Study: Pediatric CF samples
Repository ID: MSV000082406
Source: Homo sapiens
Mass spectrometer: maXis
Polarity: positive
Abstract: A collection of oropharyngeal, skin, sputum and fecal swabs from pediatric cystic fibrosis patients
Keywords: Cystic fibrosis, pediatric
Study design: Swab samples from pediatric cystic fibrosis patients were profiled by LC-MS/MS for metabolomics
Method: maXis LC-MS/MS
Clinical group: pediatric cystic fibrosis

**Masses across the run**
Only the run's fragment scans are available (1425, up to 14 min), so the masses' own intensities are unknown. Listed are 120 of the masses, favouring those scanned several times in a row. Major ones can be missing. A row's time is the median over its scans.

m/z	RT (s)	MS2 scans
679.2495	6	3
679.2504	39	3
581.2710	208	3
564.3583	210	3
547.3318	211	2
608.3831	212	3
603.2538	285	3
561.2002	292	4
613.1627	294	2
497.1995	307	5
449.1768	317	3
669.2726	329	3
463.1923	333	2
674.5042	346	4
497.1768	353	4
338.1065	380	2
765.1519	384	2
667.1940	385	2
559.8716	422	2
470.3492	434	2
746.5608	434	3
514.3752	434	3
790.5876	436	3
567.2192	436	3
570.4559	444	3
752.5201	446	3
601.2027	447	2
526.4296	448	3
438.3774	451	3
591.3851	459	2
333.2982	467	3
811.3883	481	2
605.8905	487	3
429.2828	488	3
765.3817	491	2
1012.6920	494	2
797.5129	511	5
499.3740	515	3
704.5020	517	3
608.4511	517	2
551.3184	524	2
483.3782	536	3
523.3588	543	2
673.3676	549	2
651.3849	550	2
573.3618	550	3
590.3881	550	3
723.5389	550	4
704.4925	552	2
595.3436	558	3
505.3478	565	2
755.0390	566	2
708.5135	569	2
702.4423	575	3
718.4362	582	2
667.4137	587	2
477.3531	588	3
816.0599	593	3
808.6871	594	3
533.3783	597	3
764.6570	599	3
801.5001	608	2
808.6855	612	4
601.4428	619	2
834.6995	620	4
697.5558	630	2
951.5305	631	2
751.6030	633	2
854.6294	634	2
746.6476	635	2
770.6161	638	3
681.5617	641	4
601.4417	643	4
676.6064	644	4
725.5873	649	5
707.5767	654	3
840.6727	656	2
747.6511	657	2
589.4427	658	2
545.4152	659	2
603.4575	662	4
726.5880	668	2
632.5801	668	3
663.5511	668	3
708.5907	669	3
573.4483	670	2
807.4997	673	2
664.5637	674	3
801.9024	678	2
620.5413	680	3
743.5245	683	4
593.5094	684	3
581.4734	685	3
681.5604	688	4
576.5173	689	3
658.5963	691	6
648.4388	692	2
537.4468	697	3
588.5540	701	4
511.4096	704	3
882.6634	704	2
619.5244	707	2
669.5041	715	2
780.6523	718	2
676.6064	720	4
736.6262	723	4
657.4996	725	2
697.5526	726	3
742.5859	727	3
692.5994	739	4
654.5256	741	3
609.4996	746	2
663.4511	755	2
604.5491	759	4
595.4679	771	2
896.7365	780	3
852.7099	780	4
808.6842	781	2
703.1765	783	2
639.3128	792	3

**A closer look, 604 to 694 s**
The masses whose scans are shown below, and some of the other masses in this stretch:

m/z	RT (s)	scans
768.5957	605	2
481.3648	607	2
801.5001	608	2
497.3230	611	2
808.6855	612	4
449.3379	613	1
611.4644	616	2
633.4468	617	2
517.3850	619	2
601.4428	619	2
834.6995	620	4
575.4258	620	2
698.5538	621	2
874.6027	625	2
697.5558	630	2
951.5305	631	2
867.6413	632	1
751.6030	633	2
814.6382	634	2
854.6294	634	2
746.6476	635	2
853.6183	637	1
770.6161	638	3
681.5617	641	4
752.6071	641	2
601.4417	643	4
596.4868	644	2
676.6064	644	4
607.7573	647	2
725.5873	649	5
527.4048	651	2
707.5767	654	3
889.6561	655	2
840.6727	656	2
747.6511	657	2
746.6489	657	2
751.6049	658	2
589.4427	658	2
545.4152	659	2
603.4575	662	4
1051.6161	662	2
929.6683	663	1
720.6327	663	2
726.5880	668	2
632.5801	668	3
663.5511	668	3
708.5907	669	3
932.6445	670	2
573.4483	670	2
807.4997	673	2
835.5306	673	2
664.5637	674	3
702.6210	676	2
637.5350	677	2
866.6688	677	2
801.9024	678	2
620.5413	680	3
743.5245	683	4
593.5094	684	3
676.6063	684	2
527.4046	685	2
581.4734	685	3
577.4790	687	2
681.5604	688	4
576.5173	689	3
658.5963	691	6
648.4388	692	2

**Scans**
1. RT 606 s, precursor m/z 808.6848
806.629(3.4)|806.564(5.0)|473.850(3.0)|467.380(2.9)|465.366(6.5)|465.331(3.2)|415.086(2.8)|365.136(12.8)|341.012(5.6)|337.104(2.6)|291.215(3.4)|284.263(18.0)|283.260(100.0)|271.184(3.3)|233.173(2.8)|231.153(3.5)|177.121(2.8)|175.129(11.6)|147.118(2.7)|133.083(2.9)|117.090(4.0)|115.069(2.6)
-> Tentative composition C45H94NO10+. Some main peaks are unassigned, so the spectrum may be mixed.

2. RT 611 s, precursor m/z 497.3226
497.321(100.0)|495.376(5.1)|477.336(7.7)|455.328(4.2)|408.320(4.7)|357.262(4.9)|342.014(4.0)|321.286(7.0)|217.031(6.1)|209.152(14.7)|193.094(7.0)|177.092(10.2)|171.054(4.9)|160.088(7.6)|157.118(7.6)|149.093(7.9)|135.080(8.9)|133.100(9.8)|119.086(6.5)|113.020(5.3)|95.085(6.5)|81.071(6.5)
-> The ion is C29H46NaO5+. This ion alone may not settle the call.

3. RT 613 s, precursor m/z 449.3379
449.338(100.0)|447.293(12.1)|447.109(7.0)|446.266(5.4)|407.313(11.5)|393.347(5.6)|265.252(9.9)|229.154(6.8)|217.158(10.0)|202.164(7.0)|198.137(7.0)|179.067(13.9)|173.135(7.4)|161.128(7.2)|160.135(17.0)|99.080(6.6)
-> The ion is C29H46NaO2+. This ion alone may not settle the call.

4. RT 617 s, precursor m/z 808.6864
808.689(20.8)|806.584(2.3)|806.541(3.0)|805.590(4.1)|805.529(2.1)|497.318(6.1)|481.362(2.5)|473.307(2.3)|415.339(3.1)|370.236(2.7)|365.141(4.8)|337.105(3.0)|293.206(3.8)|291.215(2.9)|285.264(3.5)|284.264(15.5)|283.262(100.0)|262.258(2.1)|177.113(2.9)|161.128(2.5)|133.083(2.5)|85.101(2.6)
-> Tentative composition C45H94NO10+. Estimated probability 0.59.
Ranked candidates for C45H90O10 [M+NH4]+:
- CCCCCCCCCCCCCCCC(=O)OCCOCCOCCOCCOCCOCCOCCOCCOCCCCCCCCCCCCC: 48%
- other: 52%
Annotated peaks:
- 808.689 precursor
- 283.262 C18H35O2+

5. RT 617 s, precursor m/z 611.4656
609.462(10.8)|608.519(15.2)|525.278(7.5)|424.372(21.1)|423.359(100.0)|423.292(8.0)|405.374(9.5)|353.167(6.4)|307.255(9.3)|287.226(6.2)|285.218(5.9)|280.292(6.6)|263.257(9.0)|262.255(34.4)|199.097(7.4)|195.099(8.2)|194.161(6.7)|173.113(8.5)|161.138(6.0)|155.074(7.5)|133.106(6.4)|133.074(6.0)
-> Tentative composition C39H63O5+. This scan alone may not settle the call.

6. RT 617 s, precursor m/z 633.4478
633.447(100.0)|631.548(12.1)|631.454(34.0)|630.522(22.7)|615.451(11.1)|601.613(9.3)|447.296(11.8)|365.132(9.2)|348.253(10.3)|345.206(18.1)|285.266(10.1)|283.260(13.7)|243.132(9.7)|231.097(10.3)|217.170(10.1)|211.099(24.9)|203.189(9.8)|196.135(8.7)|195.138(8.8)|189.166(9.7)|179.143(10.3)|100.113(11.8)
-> Tentative composition C39H62NaO5+. This ion alone may not settle the call.

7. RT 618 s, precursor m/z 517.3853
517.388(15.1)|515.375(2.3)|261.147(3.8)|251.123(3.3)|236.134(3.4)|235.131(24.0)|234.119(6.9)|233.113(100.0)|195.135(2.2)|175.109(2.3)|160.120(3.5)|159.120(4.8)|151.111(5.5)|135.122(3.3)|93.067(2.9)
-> Likely formula C30H54O5 ([M+Na]+, ion C30H54NaO5+). Estimated probability 0.84.
Annotated peaks:
- 517.388 precursor
- 235.131 C12H20NaO3+
- 233.113 C12H18NaO3+
- 151.111 C10H15O+

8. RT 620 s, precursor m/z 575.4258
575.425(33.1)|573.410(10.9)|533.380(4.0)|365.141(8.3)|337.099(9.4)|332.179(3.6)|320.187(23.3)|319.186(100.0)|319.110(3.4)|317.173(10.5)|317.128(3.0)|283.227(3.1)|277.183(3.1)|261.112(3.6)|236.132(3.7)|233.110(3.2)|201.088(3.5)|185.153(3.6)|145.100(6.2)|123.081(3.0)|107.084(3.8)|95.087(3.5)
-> Tentative composition C33H60NaO6+. Estimated probability 0.56.
Annotated peaks:
- 575.425 precursor
- 319.186 C17H28NaO4+

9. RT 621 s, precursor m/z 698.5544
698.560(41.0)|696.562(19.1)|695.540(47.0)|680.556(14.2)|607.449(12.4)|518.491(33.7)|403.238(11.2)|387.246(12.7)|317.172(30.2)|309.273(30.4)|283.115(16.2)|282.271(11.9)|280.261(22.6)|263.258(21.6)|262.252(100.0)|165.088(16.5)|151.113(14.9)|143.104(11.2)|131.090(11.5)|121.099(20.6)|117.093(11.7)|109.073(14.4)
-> Likely the lipid HexCer 34:2;O2 (C40H75NO8, [M+H]+).

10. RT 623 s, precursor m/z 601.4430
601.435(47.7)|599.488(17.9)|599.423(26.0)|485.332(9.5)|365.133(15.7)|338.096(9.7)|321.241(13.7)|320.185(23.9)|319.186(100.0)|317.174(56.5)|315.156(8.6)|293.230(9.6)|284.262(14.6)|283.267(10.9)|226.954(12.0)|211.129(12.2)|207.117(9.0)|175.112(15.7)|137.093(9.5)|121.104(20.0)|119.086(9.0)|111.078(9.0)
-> Tentative composition C37H61O6+. This scan alone may not settle the call. Some main peaks are unassigned, so the spectrum may be mixed.

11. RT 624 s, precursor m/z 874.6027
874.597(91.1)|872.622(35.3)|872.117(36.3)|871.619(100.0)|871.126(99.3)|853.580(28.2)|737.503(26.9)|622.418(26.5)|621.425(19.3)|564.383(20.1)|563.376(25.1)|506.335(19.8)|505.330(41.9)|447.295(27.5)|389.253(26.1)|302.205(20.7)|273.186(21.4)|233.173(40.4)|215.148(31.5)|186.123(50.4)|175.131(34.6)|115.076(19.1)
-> Fragments with one fitting formula: 115.076 C6H11O2+. No formula scored well. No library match.

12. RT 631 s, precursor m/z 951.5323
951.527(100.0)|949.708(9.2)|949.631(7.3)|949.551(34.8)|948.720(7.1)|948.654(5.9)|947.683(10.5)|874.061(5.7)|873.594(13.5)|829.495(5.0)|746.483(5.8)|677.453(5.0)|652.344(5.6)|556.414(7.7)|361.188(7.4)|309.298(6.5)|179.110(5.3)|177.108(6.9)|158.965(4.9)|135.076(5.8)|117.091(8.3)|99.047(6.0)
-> Fragments with one fitting formula: 117.091 C6H13O2+. No formula scored well. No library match.

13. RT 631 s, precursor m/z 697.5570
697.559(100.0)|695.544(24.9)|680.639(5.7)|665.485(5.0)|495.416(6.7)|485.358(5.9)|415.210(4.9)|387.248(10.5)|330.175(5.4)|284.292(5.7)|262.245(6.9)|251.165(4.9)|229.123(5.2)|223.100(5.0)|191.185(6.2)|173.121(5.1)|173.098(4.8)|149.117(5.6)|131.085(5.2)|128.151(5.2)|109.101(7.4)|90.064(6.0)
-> Fragments with one fitting formula: 149.117 C7H17O3+, 131.085 C10H11+, 109.101 C8H13+. No formula scored well. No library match.

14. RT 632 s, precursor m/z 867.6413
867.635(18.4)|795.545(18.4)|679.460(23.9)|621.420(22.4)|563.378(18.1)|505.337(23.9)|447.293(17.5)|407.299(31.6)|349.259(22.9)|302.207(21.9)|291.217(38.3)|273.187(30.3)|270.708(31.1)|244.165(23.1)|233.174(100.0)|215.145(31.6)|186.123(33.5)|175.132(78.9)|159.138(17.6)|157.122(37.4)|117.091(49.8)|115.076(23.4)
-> Fragments with one fitting formula: 159.138 C9H19O2+, 157.122 C9H17O2+, 117.091 C6H13O2+, 115.076 C6H11O2+. No formula scored well. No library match.

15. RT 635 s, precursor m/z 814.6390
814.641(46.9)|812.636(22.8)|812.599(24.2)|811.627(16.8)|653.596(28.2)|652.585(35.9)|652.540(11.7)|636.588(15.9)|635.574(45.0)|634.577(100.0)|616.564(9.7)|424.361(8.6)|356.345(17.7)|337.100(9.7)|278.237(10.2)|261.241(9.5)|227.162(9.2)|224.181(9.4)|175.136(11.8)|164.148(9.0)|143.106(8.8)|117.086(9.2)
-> Likely the lipid HexCer 40:2;O4 (C46H87NO10, [M+H]+). Estimated probability 0.74.
Annotated peaks:
- 814.641 precursor
- 652.585 C40H78NO5+
- 652.540 C43H72O4+•
- 636.588 C40H78NO4+
- 635.574 C44H75O2+
- 634.577 C40H76NO4+
- 616.564 C40H74NO3+
- 261.241 C15H33O3+
- 175.136 C12H17N+•
- 143.106 C8H15O2+

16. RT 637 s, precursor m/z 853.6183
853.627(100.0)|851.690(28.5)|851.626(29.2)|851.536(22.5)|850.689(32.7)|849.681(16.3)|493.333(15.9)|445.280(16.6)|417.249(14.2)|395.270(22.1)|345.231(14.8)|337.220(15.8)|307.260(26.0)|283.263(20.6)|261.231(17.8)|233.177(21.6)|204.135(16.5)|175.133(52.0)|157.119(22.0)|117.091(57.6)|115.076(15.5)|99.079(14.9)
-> Fragments with one fitting formula: 117.091 C6H13O2+, 115.076 C6H11O2+. No formula scored well. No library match.

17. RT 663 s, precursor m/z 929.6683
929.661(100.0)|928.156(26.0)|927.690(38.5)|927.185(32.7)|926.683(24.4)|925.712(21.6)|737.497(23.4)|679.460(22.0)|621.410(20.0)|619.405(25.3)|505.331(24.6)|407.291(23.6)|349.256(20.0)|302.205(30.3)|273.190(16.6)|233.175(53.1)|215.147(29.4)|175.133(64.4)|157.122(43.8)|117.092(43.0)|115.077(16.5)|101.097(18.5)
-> Fragments with one fitting formula: 157.122 C9H17O2+. No formula scored well. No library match.

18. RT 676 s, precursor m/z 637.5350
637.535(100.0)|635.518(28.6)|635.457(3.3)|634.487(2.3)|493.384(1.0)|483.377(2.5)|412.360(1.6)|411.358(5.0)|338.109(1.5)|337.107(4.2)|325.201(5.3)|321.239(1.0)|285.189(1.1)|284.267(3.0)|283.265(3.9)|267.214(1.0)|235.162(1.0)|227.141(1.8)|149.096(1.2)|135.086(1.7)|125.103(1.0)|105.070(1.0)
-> Tentative composition C39H73O6+. This scan alone may not settle the call.

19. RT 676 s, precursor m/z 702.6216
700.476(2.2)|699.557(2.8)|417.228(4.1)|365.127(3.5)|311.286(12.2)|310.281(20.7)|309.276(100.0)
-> Tentative composition C41H84NO7+. Estimated probability 0.55.
Annotated peaks:
- 309.276 C20H37O2+

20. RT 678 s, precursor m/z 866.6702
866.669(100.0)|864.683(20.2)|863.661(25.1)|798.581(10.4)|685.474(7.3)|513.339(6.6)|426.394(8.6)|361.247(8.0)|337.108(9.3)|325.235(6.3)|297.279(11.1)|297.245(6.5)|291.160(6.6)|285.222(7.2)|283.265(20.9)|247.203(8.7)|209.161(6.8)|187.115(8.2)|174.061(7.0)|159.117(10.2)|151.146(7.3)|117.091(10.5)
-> Tentative composition C48H93NNaO10+. This ion alone may not settle the call.

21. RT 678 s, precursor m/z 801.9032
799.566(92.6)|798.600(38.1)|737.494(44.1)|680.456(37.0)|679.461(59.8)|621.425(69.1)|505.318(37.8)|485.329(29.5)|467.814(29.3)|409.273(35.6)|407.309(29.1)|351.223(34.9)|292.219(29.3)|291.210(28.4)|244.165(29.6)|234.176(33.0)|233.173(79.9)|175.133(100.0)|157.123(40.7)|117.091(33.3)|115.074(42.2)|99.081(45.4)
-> Fragments with one fitting formula: 157.123 C9H17O2+, 117.091 C6H13O2+. No formula scored well. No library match.

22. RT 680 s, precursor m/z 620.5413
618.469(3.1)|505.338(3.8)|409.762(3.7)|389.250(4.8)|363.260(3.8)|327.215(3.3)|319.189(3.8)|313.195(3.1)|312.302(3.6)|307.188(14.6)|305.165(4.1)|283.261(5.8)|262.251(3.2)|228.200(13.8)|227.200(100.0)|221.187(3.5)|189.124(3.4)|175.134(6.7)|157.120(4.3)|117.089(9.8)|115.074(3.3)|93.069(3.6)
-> Tentative composition C35H74NO7+. This scan alone may not settle the call. Estimated probability 0.70.
Ranked candidates for C35H70O7 [M+NH4]+:
- CCCCCCCCCCCCCOCCOCCOCCOCCOCCOC(=O)CCCCCCCCCCC: 37%
- other: 63%
Annotated peaks:
- 283.261 C18H35O2+
- 227.200 C14H27O2+

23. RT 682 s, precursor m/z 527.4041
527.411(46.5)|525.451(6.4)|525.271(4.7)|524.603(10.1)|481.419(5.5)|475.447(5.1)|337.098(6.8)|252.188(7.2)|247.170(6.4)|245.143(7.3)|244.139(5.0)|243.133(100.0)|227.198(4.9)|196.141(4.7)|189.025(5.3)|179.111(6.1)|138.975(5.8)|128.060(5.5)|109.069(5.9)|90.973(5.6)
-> Tentative composition C29H55N2O6+. This scan alone may not settle the call. Estimated probability 0.71.
Annotated peaks:
- 243.133 C11H19N2O4+

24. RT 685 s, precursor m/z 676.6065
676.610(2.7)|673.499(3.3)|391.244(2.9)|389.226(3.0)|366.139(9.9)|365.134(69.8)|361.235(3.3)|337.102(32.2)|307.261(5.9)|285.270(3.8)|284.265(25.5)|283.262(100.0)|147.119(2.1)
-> [M+NH4]+ of C39H78O7; probably CCCCCCCCCCCCCCCC(=O)OCCOCCOCCOCCOCCOCCCCCCCCCCCCC or a near isomer.

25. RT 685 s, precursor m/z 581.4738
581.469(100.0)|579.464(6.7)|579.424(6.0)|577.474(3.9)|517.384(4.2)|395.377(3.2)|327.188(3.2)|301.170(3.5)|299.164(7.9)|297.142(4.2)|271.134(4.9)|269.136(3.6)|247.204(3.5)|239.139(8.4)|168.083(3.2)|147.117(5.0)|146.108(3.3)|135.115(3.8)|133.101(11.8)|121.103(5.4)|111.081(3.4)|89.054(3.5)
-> Fragments with one fitting formula: 147.117 C11H15+, 133.101 C10H13+. No formula scored well. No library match.

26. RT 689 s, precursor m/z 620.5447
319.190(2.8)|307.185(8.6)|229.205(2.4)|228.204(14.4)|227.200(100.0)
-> Tentatively CCCCCCCCCCCCCOCCOCCOCCOCCOCCOC(=O)CCCCCCCCCCC or a related isomer (C35H70O7, [M+NH4]+). Estimated probability 0.59.
Annotated peaks:
- 227.200 C14H27O2+

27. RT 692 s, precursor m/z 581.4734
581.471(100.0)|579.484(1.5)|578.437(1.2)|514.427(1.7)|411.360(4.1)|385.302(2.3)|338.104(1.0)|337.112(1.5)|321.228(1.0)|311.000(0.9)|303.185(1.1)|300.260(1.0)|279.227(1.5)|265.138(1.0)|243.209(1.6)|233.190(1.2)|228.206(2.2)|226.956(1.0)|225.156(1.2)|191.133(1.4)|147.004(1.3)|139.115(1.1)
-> Tentative composition C33H66NaO6+. This ion alone may not settle the call.

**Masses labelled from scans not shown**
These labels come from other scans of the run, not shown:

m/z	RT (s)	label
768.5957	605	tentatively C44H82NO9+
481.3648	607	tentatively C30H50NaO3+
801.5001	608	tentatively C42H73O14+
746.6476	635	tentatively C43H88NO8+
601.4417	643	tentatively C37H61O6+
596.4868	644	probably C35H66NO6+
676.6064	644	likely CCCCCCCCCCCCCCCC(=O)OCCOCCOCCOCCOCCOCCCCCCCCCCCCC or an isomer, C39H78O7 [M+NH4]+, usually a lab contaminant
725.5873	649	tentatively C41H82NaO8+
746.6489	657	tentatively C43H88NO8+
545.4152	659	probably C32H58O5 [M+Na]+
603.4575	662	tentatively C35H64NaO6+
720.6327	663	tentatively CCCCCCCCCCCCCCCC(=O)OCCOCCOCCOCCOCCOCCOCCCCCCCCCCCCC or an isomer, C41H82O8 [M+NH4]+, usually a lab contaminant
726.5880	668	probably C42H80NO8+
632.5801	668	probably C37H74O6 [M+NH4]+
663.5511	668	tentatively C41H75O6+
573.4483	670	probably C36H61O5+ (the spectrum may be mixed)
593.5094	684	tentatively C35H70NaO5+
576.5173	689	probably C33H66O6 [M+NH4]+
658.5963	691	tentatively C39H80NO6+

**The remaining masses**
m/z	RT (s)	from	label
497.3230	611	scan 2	probably C29H46NaO5+
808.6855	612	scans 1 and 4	tentatively C45H94NO10+ (the spectrum may be mixed)
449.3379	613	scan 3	probably C29H46NaO2+
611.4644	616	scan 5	tentatively C39H63O5+
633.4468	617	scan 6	tentatively C39H62NaO5+
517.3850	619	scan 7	probably C30H54O5 [M+Na]+
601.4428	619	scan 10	tentatively C37H61O6+ (the spectrum may be mixed)
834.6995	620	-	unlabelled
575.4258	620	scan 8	tentatively C33H60NaO6+
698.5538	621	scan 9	likely HexCer 34:2;O2, C40H75NO8 [M+H]+
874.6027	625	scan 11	unlabelled
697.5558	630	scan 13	unlabelled
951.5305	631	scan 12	unlabelled
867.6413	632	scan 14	unlabelled
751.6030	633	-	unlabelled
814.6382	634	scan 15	likely HexCer 40:2;O4, C46H87NO10 [M+H]+
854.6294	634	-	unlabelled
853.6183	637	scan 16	unlabelled
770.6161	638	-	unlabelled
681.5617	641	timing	probably [M+Na]+ of the molecule that gives 676.6064 (C39H78O7), usually a lab contaminant
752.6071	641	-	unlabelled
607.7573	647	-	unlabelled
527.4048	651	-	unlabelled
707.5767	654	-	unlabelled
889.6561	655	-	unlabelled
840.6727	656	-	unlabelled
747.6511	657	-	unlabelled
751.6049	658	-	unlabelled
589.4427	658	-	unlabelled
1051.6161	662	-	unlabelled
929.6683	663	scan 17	unlabelled
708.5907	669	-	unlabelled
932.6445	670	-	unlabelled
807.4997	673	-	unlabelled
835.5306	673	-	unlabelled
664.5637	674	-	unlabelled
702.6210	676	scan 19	tentatively C41H84NO7+
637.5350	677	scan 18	tentatively C39H73O6+
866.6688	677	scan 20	tentatively C48H93NNaO10+
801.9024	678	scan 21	unlabelled
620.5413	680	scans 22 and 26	tentatively CCCCCCCCCCCCCOCCOCCOCCOCCOCCOC(=O)CCCCCCCCCCC or an isomer, C35H70O7 [M+NH4]+, usually a lab contaminant
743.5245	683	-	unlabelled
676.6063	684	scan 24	likely CCCCCCCCCCCCCCCC(=O)OCCOCCOCCOCCOCCOCCCCCCCCCCCCC or an isomer, C39H78O7 [M+NH4]+, usually a lab contaminant
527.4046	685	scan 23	tentatively C29H55N2O6+
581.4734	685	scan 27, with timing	probably [M+Na]+ of the molecule that gives 576.5173 (C33H66O6)
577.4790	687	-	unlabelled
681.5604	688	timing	probably [M+Na]+ of the molecule that gives 676.6063 (C39H78O7), usually a lab contaminant
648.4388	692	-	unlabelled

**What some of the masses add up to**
- At 644 s, 2 masses probably come from one molecule, likely CCCCCCCCCCCCCCCC(=O)OCCOCCOCCOCCOCCOCCCCCCCCCCCCC or an isomer (C39H78O7), usually a lab contaminant: 676.6064 [M+NH4]+ and 681.5617 [M+Na]+.
- At 684 s, 2 masses probably come from one molecule, likely CCCCCCCCCCCCCCCC(=O)OCCOCCOCCOCCOCCOCCCCCCCCCCCCC or an isomer (C39H78O7), usually a lab contaminant: 676.6063 [M+NH4]+ and 681.5604 [M+Na]+.
- At 689 s, 2 masses probably come from one molecule, C33H66O6: 576.5173 [M+NH4]+ and 581.4734 [M+Na]+.